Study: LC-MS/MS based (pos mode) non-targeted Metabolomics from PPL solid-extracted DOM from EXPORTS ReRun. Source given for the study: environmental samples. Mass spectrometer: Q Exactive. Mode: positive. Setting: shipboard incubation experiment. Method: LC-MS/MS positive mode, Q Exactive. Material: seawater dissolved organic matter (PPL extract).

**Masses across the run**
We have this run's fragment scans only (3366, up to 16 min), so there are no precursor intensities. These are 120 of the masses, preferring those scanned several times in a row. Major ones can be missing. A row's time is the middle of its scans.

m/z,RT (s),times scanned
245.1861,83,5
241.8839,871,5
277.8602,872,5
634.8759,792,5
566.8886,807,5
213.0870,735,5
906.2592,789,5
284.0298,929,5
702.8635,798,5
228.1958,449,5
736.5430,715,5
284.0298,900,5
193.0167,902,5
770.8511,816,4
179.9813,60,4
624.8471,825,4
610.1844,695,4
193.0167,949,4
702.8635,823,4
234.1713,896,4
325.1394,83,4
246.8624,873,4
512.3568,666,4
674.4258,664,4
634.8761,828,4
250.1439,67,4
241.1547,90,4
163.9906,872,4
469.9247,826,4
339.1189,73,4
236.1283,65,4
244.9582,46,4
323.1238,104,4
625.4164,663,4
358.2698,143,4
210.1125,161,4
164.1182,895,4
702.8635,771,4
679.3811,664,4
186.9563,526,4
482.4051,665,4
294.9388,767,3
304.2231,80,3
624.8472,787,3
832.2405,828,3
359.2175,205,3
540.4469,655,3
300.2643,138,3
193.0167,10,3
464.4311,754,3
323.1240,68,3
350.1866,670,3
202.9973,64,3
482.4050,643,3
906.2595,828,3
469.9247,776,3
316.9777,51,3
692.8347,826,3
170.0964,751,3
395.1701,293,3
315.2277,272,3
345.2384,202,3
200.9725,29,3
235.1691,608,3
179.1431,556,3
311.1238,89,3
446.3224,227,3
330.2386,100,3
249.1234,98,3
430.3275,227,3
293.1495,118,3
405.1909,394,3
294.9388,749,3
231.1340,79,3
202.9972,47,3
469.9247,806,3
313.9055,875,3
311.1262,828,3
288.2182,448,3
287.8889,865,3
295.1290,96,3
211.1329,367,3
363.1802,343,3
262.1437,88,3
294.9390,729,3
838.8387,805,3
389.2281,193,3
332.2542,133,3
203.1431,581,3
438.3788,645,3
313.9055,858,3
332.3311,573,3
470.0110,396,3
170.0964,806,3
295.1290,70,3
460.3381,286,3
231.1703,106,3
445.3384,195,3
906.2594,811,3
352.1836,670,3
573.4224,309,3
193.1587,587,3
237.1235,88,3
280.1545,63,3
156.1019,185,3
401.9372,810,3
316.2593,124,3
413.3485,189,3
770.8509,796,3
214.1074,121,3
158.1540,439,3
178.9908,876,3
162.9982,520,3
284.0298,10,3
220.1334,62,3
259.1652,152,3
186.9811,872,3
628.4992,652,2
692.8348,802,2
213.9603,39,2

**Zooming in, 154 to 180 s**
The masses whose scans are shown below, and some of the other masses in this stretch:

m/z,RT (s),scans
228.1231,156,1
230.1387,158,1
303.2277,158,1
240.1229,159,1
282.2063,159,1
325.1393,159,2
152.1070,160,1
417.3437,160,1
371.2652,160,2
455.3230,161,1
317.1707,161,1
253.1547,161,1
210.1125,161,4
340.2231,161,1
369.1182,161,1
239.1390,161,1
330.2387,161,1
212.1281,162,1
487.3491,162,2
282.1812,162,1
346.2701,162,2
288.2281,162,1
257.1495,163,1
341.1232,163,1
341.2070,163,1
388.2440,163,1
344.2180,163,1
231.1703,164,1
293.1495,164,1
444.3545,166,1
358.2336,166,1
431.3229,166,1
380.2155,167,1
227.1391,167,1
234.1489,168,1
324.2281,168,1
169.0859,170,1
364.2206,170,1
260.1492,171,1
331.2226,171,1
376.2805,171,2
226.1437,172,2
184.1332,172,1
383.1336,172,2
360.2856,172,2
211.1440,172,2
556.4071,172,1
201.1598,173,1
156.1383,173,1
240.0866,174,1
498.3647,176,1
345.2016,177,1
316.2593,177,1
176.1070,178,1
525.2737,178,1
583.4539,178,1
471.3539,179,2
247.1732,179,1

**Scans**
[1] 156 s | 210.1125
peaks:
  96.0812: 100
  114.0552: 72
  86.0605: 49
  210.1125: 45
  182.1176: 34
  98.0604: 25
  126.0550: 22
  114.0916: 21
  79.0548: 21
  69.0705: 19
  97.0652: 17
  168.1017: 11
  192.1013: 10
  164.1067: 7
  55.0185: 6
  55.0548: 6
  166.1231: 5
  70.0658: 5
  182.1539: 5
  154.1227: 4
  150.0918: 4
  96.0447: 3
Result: The ion is C11H16NO3+.
Fragment ions: m/z 55.0185 C3H3O+ (loss of C8H13NO2); m/z 55.0548 C4H7+ (loss of C7H9NO3); m/z 69.0705 C5H9+ (loss of C6H7NO3); m/z 70.0658 C4H8N+ (loss of C7H8O3); m/z 79.0548 C6H7+ (loss of C5H9NO3); m/z 86.0605 C4H8NO+ (loss of C7H8O2); m/z 96.0812 C6H10N+ (loss of C5H6O3); m/z 97.0652 C6H9O+ (loss of C5H7NO2); m/z 98.0604 C5H8NO+ (loss of C6H8O2); m/z 114.0552 C5H8NO2+ (loss of C6H8O); m/z 114.0916 C6H12NO+ (loss of C5H4O2); m/z 126.0550 C6H8NO2+ (loss of C5H8O); m/z 164.1067 C10H14NO+ (loss of CH2O2); m/z 166.1231 C10H16NO+ (loss of CO2); m/z 168.1017 C9H14NO2+ (loss of C2H2O); m/z 182.1176 C10H16NO2+ (loss of CO); m/z 192.1013 C11H14NO2+ (loss of H2O); m/z 210.1125 C11H16NO3+ precursor

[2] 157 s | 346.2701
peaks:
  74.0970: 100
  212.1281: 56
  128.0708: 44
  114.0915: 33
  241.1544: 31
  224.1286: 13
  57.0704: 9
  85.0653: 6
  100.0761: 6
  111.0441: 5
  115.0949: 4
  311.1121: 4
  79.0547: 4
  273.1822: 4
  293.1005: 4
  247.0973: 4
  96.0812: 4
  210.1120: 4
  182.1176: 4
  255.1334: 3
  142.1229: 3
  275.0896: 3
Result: Best ion formula, uncertain: C17H36N3O4+. This ion alone may not settle the call.
Fragment ions: m/z 57.0704 C4H9+; m/z 74.0970 C4H12N+; m/z 79.0547 C6H7+; m/z 85.0653 C5H9O+; m/z 100.0761 C5H10NO+; m/z 111.0441 C6H7O2+; m/z 114.0915 C6H12NO+; m/z 128.0708 C6H10NO2+

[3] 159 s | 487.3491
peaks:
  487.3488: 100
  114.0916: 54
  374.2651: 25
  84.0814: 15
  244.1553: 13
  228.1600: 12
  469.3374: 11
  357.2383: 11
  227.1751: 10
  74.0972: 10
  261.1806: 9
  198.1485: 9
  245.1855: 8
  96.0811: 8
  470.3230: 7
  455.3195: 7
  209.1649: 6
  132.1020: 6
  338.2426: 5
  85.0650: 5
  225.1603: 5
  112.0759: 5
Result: C24H47N4O6+; most likely C24H46N4O6 as [M+H]+. No structure assigned.
Fragment ions: m/z 74.0972 C4H12N+; m/z 84.0814 C5H10N+; m/z 85.0650 C5H9O+; m/z 96.0811 C6H10N+; m/z 112.0759 C6H10NO+; m/z 114.0916 C6H12NO+; m/z 132.1020 C6H14NO2+; m/z 198.1485 C11H20NO2+; m/z 209.1649 C12H21N2O+; m/z 225.1603 C12H21N2O2+; m/z 227.1751 C12H23N2O2+; m/z 228.1600 C12H22NO3+; m/z 244.1553 C12H22NO4+; m/z 261.1806 C12H25N2O4+; m/z 357.2383 C18H33N2O5+ (loss of C6H14N2O); m/z 374.2651 C18H36N3O5+ (loss of C6H11NO); m/z 470.3230 C24H44N3O6+ (loss of NH3); m/z 487.3488 C24H47N4O6+ precursor

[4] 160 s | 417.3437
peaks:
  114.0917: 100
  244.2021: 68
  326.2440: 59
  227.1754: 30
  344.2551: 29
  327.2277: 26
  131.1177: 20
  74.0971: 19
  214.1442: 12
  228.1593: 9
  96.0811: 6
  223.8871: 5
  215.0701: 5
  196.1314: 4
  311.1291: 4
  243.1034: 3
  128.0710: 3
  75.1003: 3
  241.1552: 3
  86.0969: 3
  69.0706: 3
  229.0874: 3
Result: Best ion formula, uncertain: C21H45N4O4+. This ion alone may not settle the call.
Fragment ions: m/z 74.0971 C4H12N+; m/z 96.0811 C6H10N+; m/z 114.0917 C6H12NO+; m/z 131.1177 C6H15N2O+; m/z 214.1442 C11H20NO3+; m/z 227.1754 C12H23N2O2+ (loss of C9H22N2O2); m/z 228.1593 C12H22NO3+ (loss of C9H23N3O); m/z 244.2021 C12H26N3O2+ (loss of C9H19NO2); m/z 344.2551 C17H34N3O4+ (loss of C4H11N)

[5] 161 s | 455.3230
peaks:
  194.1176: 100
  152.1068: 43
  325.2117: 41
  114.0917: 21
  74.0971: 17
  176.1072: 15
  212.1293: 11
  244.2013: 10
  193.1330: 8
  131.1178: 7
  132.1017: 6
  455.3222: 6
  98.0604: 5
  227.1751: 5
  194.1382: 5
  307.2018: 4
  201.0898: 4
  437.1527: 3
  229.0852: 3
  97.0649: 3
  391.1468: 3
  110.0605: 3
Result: By mass alone: 132.1017 C6H14NO2+, 131.1178 C6H15N2O+, 114.0917 C6H12NO+, 98.0604 C5H8NO+, 74.0971 C4H12N+.

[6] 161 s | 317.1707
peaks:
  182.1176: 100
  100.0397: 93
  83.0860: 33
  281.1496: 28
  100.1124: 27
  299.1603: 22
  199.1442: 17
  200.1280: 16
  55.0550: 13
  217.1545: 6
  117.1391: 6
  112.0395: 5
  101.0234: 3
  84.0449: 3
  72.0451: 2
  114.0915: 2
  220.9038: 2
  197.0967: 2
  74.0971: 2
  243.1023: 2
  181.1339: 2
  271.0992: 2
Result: Likely O=C(O)CCC(=O)NCCCCCCNC(=O)CCC(=O)O (C14H24N2O6, [M+H]+).
Fragment ions: m/z 55.0550 C4H7+; m/z 83.0860 C6H11+; m/z 100.0397 C4H6NO2+; m/z 100.1124 C6H14N+; m/z 112.0395 C5H6NO2+; m/z 117.1391 C6H17N2+; m/z 182.1176 C10H16NO2+ (loss of C4H9NO4); m/z 199.1442 C10H19N2O2+ (loss of C4H6O4); m/z 200.1280 C10H18NO3+ (*CCCCCCNC(=O)CCC(=O)O); m/z 217.1545 C10H21N2O3+ (*NCCCCCCNC(=O)CCC(=O)O); m/z 281.1496 C14H21N2O4+ (loss of 2 H2O); m/z 299.1603 C14H23N2O5+ (loss of H2O)
Candidates for C14H24N2O6 [M+H]+, with the chance of each: O=C(O)CCC(=O)NCCCCCCNC(=O)CCC(=O)O 71%; none of these 29%

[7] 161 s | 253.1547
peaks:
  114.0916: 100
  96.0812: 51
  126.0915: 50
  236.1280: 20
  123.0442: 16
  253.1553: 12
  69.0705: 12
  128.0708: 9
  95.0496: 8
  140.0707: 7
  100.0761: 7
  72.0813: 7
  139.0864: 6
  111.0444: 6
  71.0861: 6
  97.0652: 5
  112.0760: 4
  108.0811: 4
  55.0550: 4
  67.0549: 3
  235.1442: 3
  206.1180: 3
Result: The ion is C13H21N2O3+.
Fragment ions: m/z 69.0705 C5H9+ (loss of C8H12N2O3); m/z 71.0861 C5H11+ (loss of C8H10N2O3); m/z 72.0813 C4H10N+ (loss of C9H11NO3); m/z 95.0496 C6H7O+ (loss of C7H14N2O2); m/z 96.0812 C6H10N+ (loss of C7H11NO3); m/z 97.0652 C6H9O+ (loss of C7H12N2O2); m/z 100.0761 C5H10NO+ (loss of C8H11NO2); m/z 111.0444 C6H7O2+ (loss of C7H14N2O); m/z 114.0916 C6H12NO+ (loss of C7H9NO2); m/z 123.0442 C7H7O2+ (loss of C6H14N2O); m/z 126.0915 C7H12NO+ (loss of C6H9NO2); m/z 128.0708 C6H10NO2+ (loss of C7H11NO); m/z 139.0864 C7H11N2O+ (loss of C6H10O2); m/z 140.0707 C7H10NO2+ (loss of C6H11NO); m/z 236.1280 C13H18NO3+ (loss of NH3); m/z 253.1553 C13H21N2O3+ precursor

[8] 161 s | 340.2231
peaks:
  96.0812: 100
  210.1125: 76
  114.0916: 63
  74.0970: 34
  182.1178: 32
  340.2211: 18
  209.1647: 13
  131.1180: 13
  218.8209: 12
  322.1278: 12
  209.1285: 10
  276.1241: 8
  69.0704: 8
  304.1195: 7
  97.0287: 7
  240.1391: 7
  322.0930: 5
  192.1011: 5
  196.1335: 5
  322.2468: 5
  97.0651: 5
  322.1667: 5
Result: Tentatively 6-[6-[[(Z)-4-oxopent-2-enoyl]amino]hexanoylamino]hexanamide, CC(=O)C=CC(=O)NCCCCCC(=O)NCCCCCC(N)=O or a related isomer (C17H29N3O4, [M+H]+).
Fragment ions: m/z 69.0704 C5H9+; m/z 74.0970 C4H12N+; m/z 96.0812 C6H10N+; m/z 97.0287 C5H5O2+; m/z 97.0651 C6H9O+; m/z 114.0916 C6H12NO+; m/z 131.1180 C6H15N2O+; m/z 182.1178 C10H16NO2+ (loss of C7H14N2O2); m/z 196.1335 C11H18NO2+ (loss of C6H12N2O2); m/z 209.1285 C11H17N2O2+ (loss of C6H13NO2); m/z 209.1647 C12H21N2O+ (loss of C5H9NO3); m/z 210.1125 C11H16NO3+ (loss of C6H14N2O); m/z 240.1391 C16H18NO+; m/z 340.2211 C17H30N3O4+ precursor
Candidates for C17H29N3O4 [M+H]+, with the chance of each: 6-[6-[[(Z)-4-oxopent-2-enoyl]amino]hexanoylamino]hexanamide, CC(=O)C=CC(=O)NCCCCCC(=O)NCCCCCC(N)=O 40%; none of these 60%

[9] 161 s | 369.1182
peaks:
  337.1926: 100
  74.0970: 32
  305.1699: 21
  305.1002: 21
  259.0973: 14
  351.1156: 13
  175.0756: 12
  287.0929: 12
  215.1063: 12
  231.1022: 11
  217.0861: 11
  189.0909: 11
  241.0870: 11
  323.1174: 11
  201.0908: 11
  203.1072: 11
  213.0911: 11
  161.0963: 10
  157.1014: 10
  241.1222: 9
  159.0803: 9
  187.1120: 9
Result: Best ion formula, uncertain: C17H21O9+.

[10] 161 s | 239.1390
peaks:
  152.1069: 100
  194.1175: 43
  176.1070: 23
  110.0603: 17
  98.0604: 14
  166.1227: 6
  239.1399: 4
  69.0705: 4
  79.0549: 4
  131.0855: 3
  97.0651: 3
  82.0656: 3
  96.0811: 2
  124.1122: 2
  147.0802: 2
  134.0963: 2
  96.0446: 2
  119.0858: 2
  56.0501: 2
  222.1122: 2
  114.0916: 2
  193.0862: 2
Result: The ion is C12H19N2O3+.
Fragment ions: m/z 98.0604 C5H8NO+ (loss of C7H11NO2); m/z 110.0603 C6H8NO+ (loss of C6H11NO2); m/z 152.1069 C9H14NO+ (loss of C3H5NO2); m/z 166.1227 C10H16NO+ (loss of C2H3NO2); m/z 176.1070 C11H14NO+ (loss of CH5NO2); m/z 194.1175 C11H16NO2+ (loss of CH3NO); m/z 239.1399 C12H19N2O3+ precursor

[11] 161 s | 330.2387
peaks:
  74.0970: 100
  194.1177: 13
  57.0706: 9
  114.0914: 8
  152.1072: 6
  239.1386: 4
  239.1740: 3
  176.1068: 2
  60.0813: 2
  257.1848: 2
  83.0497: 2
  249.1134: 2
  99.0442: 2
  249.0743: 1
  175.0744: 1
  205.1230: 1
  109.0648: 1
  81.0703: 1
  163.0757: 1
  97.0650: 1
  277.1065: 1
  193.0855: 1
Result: The ion is C16H32N3O4+. A better scan would help confirm this.
Fragment ions: m/z 57.0706 C4H9+; m/z 74.0970 C4H12N+; m/z 114.0914 C6H12NO+; m/z 152.1072 C9H14NO+ (loss of C7H18N2O3)

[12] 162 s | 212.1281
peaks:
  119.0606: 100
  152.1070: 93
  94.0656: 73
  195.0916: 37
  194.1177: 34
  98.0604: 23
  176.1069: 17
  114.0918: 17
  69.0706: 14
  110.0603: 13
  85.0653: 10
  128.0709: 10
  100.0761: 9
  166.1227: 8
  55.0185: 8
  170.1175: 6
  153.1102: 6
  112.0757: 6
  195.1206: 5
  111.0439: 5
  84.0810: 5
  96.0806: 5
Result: The ion is C11H18NO3+.
Fragment ions: m/z 55.0185 C3H3O+ (loss of C8H15NO2); m/z 69.0706 C5H9+ (loss of C6H9NO3); m/z 84.0810 C5H10N+ (loss of C6H8O3); m/z 85.0653 C5H9O+ (loss of C6H9NO2); m/z 94.0656 C6H8N+ (loss of C5H10O3); m/z 96.0806 C6H10N+ (loss of C5H8O3); m/z 98.0604 C5H8NO+ (loss of C6H10O2); m/z 100.0761 C5H10NO+ (loss of C6H8O2); m/z 110.0603 C6H8NO+ (loss of C5H10O2); m/z 111.0439 C6H7O2+ (loss of C5H11NO); m/z 112.0757 C6H10NO+ (loss of C5H8O2); m/z 114.0918 C6H12NO+ (loss of C5H6O2); m/z 128.0709 C6H10NO2+ (loss of C5H8O); m/z 152.1070 C9H14NO+ (loss of C2H4O2); m/z 166.1227 C10H16NO+ (loss of CH2O2); m/z 170.1175 C9H16NO2+ (loss of C2H2O); m/z 176.1069 C11H14NO+ (loss of 2 H2O); m/z 194.1177 C11H16NO2+ (loss of H2O)

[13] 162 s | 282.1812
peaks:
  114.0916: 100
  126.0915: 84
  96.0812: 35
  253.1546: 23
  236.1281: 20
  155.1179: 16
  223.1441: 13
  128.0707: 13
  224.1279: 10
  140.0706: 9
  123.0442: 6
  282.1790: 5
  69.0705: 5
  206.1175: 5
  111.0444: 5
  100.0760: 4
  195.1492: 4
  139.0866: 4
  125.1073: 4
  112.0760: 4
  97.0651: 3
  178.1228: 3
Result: Best ion formula, uncertain: C14H24N3O3+.
Fragment ions: m/z 69.0705 C5H9+; m/z 96.0812 C6H10N+ (loss of C8H14N2O3); m/z 100.0760 C5H10NO+ (loss of C9H14N2O2); m/z 111.0444 C6H7O2+ (loss of C8H17N3O); m/z 114.0916 C6H12NO+ (loss of C8H12N2O2); m/z 123.0442 C7H7O2+ (loss of C7H17N3O); m/z 126.0915 C7H12NO+ (loss of C7H12N2O2); m/z 128.0707 C6H10NO2+ (loss of C8H14N2O); m/z 139.0866 C7H11N2O+ (loss of C7H13NO2); m/z 140.0706 C7H10NO2+ (loss of C7H14N2O); m/z 155.1179 C8H15N2O+ (loss of C6H9NO2); m/z 195.1492 C11H19N2O+ (loss of C3H5NO2); m/z 206.1175 C12H16NO2+ (loss of C2H8N2O); m/z 223.1441 C12H19N2O2+ (loss of C2H5NO); m/z 224.1279 C12H18NO3+ (loss of C2H6N2); m/z 236.1281 C13H18NO3+ (loss of CH6N2); m/z 253.1546 C13H21N2O3+ (loss of CH3N); m/z 282.1790 C14H24N3O3+ precursor

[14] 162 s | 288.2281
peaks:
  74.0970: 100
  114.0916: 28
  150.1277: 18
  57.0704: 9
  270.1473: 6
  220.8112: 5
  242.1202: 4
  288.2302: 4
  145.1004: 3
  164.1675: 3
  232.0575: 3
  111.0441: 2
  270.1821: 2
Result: Formula candidates: C14H30N3O3+, score 0.71. The first would be C14H29N3O3 as [M+H]+. Under C14H30N3O3+: assigned ions: 150.1277 C10H16N+, 114.0916 C6H12NO+, 74.0970 C4H12N+, 57.0704 C4H9+.

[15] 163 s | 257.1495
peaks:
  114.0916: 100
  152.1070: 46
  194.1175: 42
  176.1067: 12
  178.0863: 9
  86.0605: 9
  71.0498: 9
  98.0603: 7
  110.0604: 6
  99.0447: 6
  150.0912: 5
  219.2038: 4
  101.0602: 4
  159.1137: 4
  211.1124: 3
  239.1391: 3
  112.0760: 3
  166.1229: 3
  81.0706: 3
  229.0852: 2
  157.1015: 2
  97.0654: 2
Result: Best ion formula, uncertain: C12H21N2O4+.
Fragment ions: m/z 71.0498 C4H7O+ (loss of C8H14N2O3); m/z 86.0605 C4H8NO+ (loss of C8H13NO3); m/z 98.0603 C5H8NO+ (loss of C7H13NO3); m/z 99.0447 C5H7O2+ (loss of C7H14N2O2); m/z 110.0604 C6H8NO+ (loss of C6H13NO3); m/z 114.0916 C6H12NO+ (loss of C6H9NO3); m/z 150.0912 C9H12NO+ (loss of C3H9NO3); m/z 152.1070 C9H14NO+ (loss of C3H7NO3); m/z 176.1067 C11H14NO+; m/z 178.0863 C10H12NO2+; m/z 194.1175 C11H16NO2+ (loss of CH5NO2)

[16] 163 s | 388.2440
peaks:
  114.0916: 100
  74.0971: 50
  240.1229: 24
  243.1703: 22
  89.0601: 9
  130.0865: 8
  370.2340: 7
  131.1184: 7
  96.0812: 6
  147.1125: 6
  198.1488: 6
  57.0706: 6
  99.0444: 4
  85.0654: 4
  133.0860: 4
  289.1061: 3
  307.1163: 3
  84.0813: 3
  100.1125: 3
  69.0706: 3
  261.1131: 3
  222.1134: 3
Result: Best ion formula, uncertain: C18H34N3O6+.
Fragment ions: m/z 57.0706 C4H9+; m/z 74.0971 C4H12N+; m/z 89.0601 C4H9O2+; m/z 96.0812 C6H10N+; m/z 99.0444 C5H7O2+; m/z 114.0916 C6H12NO+; m/z 130.0865 C6H12NO2+; m/z 131.1184 C6H15N2O+; m/z 147.1125 C6H15N2O2+; m/z 198.1488 C11H20NO2+ (loss of C7H14N2O4); m/z 240.1229 C12H18NO4+ (loss of C6H16N2O2); m/z 243.1703 C12H23N2O3+ (loss of C6H11NO3); m/z 370.2340 C18H32N3O5+ (loss of H2O)

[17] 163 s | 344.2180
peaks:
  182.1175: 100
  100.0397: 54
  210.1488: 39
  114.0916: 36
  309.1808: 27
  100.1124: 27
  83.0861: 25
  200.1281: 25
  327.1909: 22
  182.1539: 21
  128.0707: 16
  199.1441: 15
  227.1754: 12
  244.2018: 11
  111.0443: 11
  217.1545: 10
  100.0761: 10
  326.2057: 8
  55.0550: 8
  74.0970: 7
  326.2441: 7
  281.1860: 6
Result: C16H30N3O5+; most likely C16H29N3O5 as [M+H]+. No structure assigned.
Fragment ions: m/z 55.0550 C4H7+; m/z 74.0970 C4H12N+; m/z 83.0861 C6H11+; m/z 100.0397 C4H6NO2+; m/z 100.0761 C5H10NO+; m/z 100.1124 C6H14N+; m/z 111.0443 C6H7O2+; m/z 114.0916 C6H12NO+; m/z 128.0707 C6H10NO2+; m/z 182.1175 C10H16NO2+ (loss of C6H14N2O3); m/z 182.1539 C11H20NO+ (loss of C5H10N2O4); m/z 199.1441 C10H19N2O2+ (loss of C6H11NO3); m/z 200.1281 C10H18NO3+ (loss of C6H12N2O2); m/z 210.1488 C12H20NO2+ (loss of C4H10N2O3); m/z 217.1545 C10H21N2O3+ (loss of C6H9NO2); m/z 227.1754 C12H23N2O2+ (loss of C4H7NO3); m/z 244.2018 C12H26N3O2+ (loss of C4H4O3); m/z 281.1860 C15H25N2O3+ (loss of CH5NO2); m/z 309.1808 C16H25N2O4+ (loss of H2O + NH3)

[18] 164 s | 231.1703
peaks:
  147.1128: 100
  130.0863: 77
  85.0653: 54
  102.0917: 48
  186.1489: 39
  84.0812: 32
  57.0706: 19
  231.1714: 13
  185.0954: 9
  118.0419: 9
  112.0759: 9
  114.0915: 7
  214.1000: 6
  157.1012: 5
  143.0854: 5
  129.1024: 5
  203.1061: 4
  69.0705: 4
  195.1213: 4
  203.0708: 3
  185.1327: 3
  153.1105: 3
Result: C11H23N2O3+; most likely C11H22N2O3 as [M+H]+. No structure assigned.
Fragment ions: m/z 57.0706 C4H9+ (loss of C7H14N2O3); m/z 69.0705 C5H9+ (loss of C6H14N2O3); m/z 84.0812 C5H10N+ (loss of C6H13NO3); m/z 85.0653 C5H9O+ (loss of C6H14N2O2); m/z 102.0917 C5H12NO+ (loss of C6H11NO2); m/z 112.0759 C6H10NO+ (loss of C5H13NO2); m/z 114.0915 C6H12NO+ (loss of C5H11NO2); m/z 129.1024 C6H13N2O+ (loss of C5H10O2); m/z 130.0863 C6H12NO2+ (loss of C5H11NO); m/z 147.1128 C6H15N2O2+ (loss of C5H8O); m/z 186.1489 C10H20NO2+ (loss of CH3NO); m/z 231.1714 C11H23N2O3+ precursor

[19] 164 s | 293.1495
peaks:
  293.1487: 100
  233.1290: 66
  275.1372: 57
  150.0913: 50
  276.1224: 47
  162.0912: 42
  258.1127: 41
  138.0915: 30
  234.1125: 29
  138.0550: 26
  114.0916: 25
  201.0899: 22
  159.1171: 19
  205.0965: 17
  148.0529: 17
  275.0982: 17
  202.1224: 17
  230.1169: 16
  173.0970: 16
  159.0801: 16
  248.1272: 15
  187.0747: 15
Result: The ion is C15H21N2O4+.
Fragment ions: m/z 114.0916 C6H12NO+ (loss of C9H9NO3); m/z 138.0550 C7H8NO2+ (loss of C8H13NO2); m/z 138.0915 C8H12NO+ (loss of C7H9NO3); m/z 148.0529 C9H8O2+•; m/z 150.0913 C9H12NO+ (loss of C6H9NO3); m/z 159.0801 C11H11O+ (loss of C4H10N2O3); m/z 159.1171 C12H15+ (loss of C3H6N2O4); m/z 162.0912 C10H12NO+ (loss of C5H9NO3); m/z 173.0970 C12H13O+ (loss of C3H8N2O3); m/z 202.1224 C13H16NO+ (loss of C2H5NO3); m/z 233.1290 C13H17N2O2+ (loss of C2H4O2); m/z 234.1125 C13H16NO3+ (loss of C2H5NO); m/z 258.1127 C15H16NO3+ (loss of H2O + NH3); m/z 293.1487 C15H21N2O4+ precursor
Candidates for C15H20N2O4 [M+H]+, with the chance of each: Bripiodionen, CC(C)C1OC(=C2C(=O)C(CC(N)=O)N=C2O)C=CC1C 11%; Epiderstatin, CC1CC(C)C(O)=NC1=CC(=O)CC1CC(=O)N=C(O)C1 11%; none of these 78%

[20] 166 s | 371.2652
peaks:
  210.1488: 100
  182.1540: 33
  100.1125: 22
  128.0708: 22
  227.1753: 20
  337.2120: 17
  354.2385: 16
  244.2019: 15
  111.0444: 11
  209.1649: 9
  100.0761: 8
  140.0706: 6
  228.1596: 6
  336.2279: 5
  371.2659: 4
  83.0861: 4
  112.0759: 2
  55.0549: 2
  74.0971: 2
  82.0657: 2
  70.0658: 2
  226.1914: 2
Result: The ion is C18H35N4O4+.
Fragment ions: m/z 100.0761 C5H10NO+; m/z 100.1125 C6H14N+; m/z 111.0444 C6H7O2+; m/z 128.0708 C6H10NO2+; m/z 140.0706 C7H10NO2+; m/z 182.1540 C11H20NO+ (loss of C7H15N3O3); m/z 209.1649 C12H21N2O+ (loss of C6H14N2O3); m/z 210.1488 C12H20NO2+ (loss of C6H15N3O2); m/z 227.1753 C12H23N2O2+ (loss of C6H12N2O2); m/z 228.1596 C12H22NO3+ (loss of C6H13N3O); m/z 244.2019 C12H26N3O2+ (loss of C6H9NO2); m/z 354.2385 C18H32N3O4+ (loss of NH3); m/z 371.2659 C18H35N4O4+ precursor

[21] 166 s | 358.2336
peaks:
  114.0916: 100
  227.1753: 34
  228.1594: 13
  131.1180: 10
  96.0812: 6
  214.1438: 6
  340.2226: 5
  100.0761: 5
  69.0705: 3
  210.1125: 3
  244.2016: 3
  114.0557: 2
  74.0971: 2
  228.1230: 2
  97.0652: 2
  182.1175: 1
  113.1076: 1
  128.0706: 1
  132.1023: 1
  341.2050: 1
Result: C17H32N3O5+; most likely C17H31N3O5 as [M+H]+. No structure assigned.
Fragment ions: m/z 96.0812 C6H10N+; m/z 100.0761 C5H10NO+; m/z 114.0916 C6H12NO+; m/z 131.1180 C6H15N2O+; m/z 214.1438 C11H20NO3+ (loss of C6H12N2O2); m/z 227.1753 C12H23N2O2+ (loss of C5H9NO3); m/z 228.1594 C12H22NO3+ (loss of C5H10N2O2)
Candidates for C17H31N3O5 [M+H]+, with the chance of each: NC(=O)CCCCCNC(=O)CCCCCNC(=O)CCCC(=O)O (in silico) 16%; none of these 84%

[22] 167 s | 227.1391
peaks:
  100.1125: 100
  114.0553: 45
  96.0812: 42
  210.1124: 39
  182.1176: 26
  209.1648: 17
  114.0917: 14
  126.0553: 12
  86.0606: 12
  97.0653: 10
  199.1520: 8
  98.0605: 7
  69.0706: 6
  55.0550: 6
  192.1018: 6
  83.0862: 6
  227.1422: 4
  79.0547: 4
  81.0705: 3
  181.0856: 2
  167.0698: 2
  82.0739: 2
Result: The ion is C11H19N2O3+.
Fragment ions: m/z 55.0550 C4H7+ (loss of C7H12N2O3); m/z 69.0706 C5H9+ (loss of C6H10N2O3); m/z 83.0862 C6H11+ (loss of C5H8N2O3); m/z 86.0606 C4H8NO+ (loss of C7H11NO2); m/z 96.0812 C6H10N+ (loss of C5H9NO3); m/z 97.0653 C6H9O+ (loss of C5H10N2O2); m/z 98.0605 C5H8NO+ (loss of C6H11NO2); m/z 100.1125 C6H14N+ (loss of C5H5NO3); m/z 114.0553 C5H8NO2+ (loss of C6H11NO); m/z 114.0917 C6H12NO+ (loss of C5H7NO2); m/z 126.0553 C6H8NO2+ (loss of C5H11NO); m/z 182.1176 C10H16NO2+ (loss of CH3NO); m/z 192.1018 C11H14NO2+ (loss of H2O + NH3); m/z 210.1124 C11H16NO3+ (loss of NH3); m/z 227.1422 C11H19N2O3+ precursor

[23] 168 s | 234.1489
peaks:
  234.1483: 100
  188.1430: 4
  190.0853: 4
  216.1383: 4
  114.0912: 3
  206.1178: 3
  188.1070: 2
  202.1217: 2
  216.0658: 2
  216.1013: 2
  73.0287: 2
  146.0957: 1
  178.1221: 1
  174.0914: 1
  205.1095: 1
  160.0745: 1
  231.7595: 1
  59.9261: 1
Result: The ion is C14H20NO2+.
Fragment ions: m/z 73.0287 C3H5O2+ (loss of C11H15N); m/z 114.0912 C6H12NO+ (loss of C8H8O); m/z 174.0914 C11H12NO+ (loss of C3H8O); m/z 178.1221 C11H16NO+ (loss of C3H4O); m/z 188.1070 C12H14NO+ (loss of C2H6O); m/z 188.1430 C13H18N+ (loss of CH2O2); m/z 205.1095 C12H15NO2+•; m/z 206.1178 C12H16NO2+ (loss of C2H4); m/z 216.1383 C14H18NO+ (loss of H2O); m/z 234.1483 C14H20NO2+ precursor

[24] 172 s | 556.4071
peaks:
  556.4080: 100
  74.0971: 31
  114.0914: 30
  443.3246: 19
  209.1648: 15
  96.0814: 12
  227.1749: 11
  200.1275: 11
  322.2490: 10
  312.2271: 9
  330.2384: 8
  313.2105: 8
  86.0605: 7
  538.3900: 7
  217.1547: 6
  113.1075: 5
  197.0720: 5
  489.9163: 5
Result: By mass alone: 114.0914 C6H12NO+, 113.1075 C6H13N2+, 96.0814 C6H10N+, 86.0605 C4H8NO+.

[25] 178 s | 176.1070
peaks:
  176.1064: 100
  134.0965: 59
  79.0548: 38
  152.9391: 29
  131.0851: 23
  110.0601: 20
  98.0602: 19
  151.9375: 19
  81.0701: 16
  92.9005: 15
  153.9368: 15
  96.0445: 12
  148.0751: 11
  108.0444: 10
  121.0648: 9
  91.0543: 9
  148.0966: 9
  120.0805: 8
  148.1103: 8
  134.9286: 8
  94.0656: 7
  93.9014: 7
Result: The ion is C11H14NO+.
Fragment ions: m/z 79.0548 C6H7+ (loss of C5H7NO); m/z 81.0701 C6H9+ (loss of C5H5NO); m/z 91.0543 C7H7+ (loss of C4H7NO); m/z 94.0656 C6H8N+ (loss of C5H6O); m/z 96.0445 C5H6NO+ (loss of C6H8); m/z 98.0602 C5H8NO+ (loss of C6H6); m/z 108.0444 C6H6NO+ (loss of C5H8); m/z 110.0601 C6H8NO+ (loss of C5H6); m/z 120.0805 C8H10N+ (loss of C3H4O); m/z 121.0648 C8H9O+ (loss of C3H5N); m/z 131.0851 C10H11+ (loss of CH3NO); m/z 134.0965 C9H12N+ (loss of C2H2O); m/z 148.0751 C9H10NO+ (loss of C2H4); m/z 176.1064 C11H14NO+ precursor

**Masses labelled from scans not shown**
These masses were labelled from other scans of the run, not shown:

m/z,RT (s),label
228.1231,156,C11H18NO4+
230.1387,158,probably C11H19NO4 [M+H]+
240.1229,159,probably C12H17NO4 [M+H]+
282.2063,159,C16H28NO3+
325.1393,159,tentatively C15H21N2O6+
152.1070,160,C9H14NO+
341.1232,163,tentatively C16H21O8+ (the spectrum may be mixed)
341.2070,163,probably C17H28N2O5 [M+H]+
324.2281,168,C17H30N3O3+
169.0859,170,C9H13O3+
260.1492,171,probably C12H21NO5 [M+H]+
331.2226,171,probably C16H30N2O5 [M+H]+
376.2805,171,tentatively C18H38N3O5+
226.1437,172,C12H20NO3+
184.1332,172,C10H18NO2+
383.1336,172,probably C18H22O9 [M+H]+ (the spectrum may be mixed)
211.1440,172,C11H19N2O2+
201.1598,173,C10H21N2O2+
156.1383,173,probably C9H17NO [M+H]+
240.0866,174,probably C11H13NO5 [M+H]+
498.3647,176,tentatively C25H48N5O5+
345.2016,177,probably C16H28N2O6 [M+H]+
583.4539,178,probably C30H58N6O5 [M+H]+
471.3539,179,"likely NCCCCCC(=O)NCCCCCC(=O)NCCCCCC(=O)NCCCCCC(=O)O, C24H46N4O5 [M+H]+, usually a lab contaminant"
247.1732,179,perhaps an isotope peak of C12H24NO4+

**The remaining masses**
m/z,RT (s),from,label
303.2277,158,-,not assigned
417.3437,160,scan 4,tentatively C21H45N4O4+
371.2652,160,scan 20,C18H35N4O4+
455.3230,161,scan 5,not assigned
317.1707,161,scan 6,"likely O=C(O)CCC(=O)NCCCCCCNC(=O)CCC(=O)O, C14H24N2O6 [M+H]+, usually a lab contaminant"
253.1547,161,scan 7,C13H21N2O3+
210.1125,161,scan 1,C11H16NO3+
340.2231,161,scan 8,"tentatively 6-[6-[[(Z)-4-oxopent-2-enoyl]amino]hexanoylamino]hexanamide or an isomer, C17H29N3O4 [M+H]+"
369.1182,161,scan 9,tentatively C17H21O9+
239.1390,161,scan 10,C12H19N2O3+
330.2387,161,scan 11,probably C16H32N3O4+
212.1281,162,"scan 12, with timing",probably [M+H-H2O]+ of the molecule that gives 230.1387 (C11H19NO4)
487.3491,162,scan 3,probably C24H46N4O6 [M+H]+
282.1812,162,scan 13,tentatively C14H24N3O3+
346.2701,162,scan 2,tentatively C17H36N3O4+
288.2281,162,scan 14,not assigned
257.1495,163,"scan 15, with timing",probably [M+NH4]+ of the molecule that gives 240.1229 (C12H17NO4)
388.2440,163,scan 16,tentatively C18H34N3O6+
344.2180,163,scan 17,probably C16H29N3O5 [M+H]+
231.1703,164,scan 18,probably C11H22N2O3 [M+H]+
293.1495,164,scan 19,C15H21N2O4+
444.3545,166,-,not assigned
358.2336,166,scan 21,probably C17H31N3O5 [M+H]+
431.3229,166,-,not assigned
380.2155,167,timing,probably [M+Na]+ of the molecule that gives 358.2336 (C17H31N3O5)
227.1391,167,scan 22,C11H19N2O3+
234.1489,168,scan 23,C14H20NO2+
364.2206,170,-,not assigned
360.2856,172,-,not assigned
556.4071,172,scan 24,not assigned
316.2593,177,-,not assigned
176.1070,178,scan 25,C11H14NO+
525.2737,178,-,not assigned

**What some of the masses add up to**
- At 158 s, 2 masses probably come from one molecule, C11H19NO4: 230.1387 [M+H]+ and 212.1281 [M+H-H2O]+.
- At 159 s, 2 masses probably come from one molecule, C12H17NO4: 240.1229 [M+H]+ and 257.1495 [M+NH4]+.
- At 166 s, 2 masses probably come from one molecule, C17H31N3O5: 358.2336 [M+H]+ and 380.2155 [M+Na]+.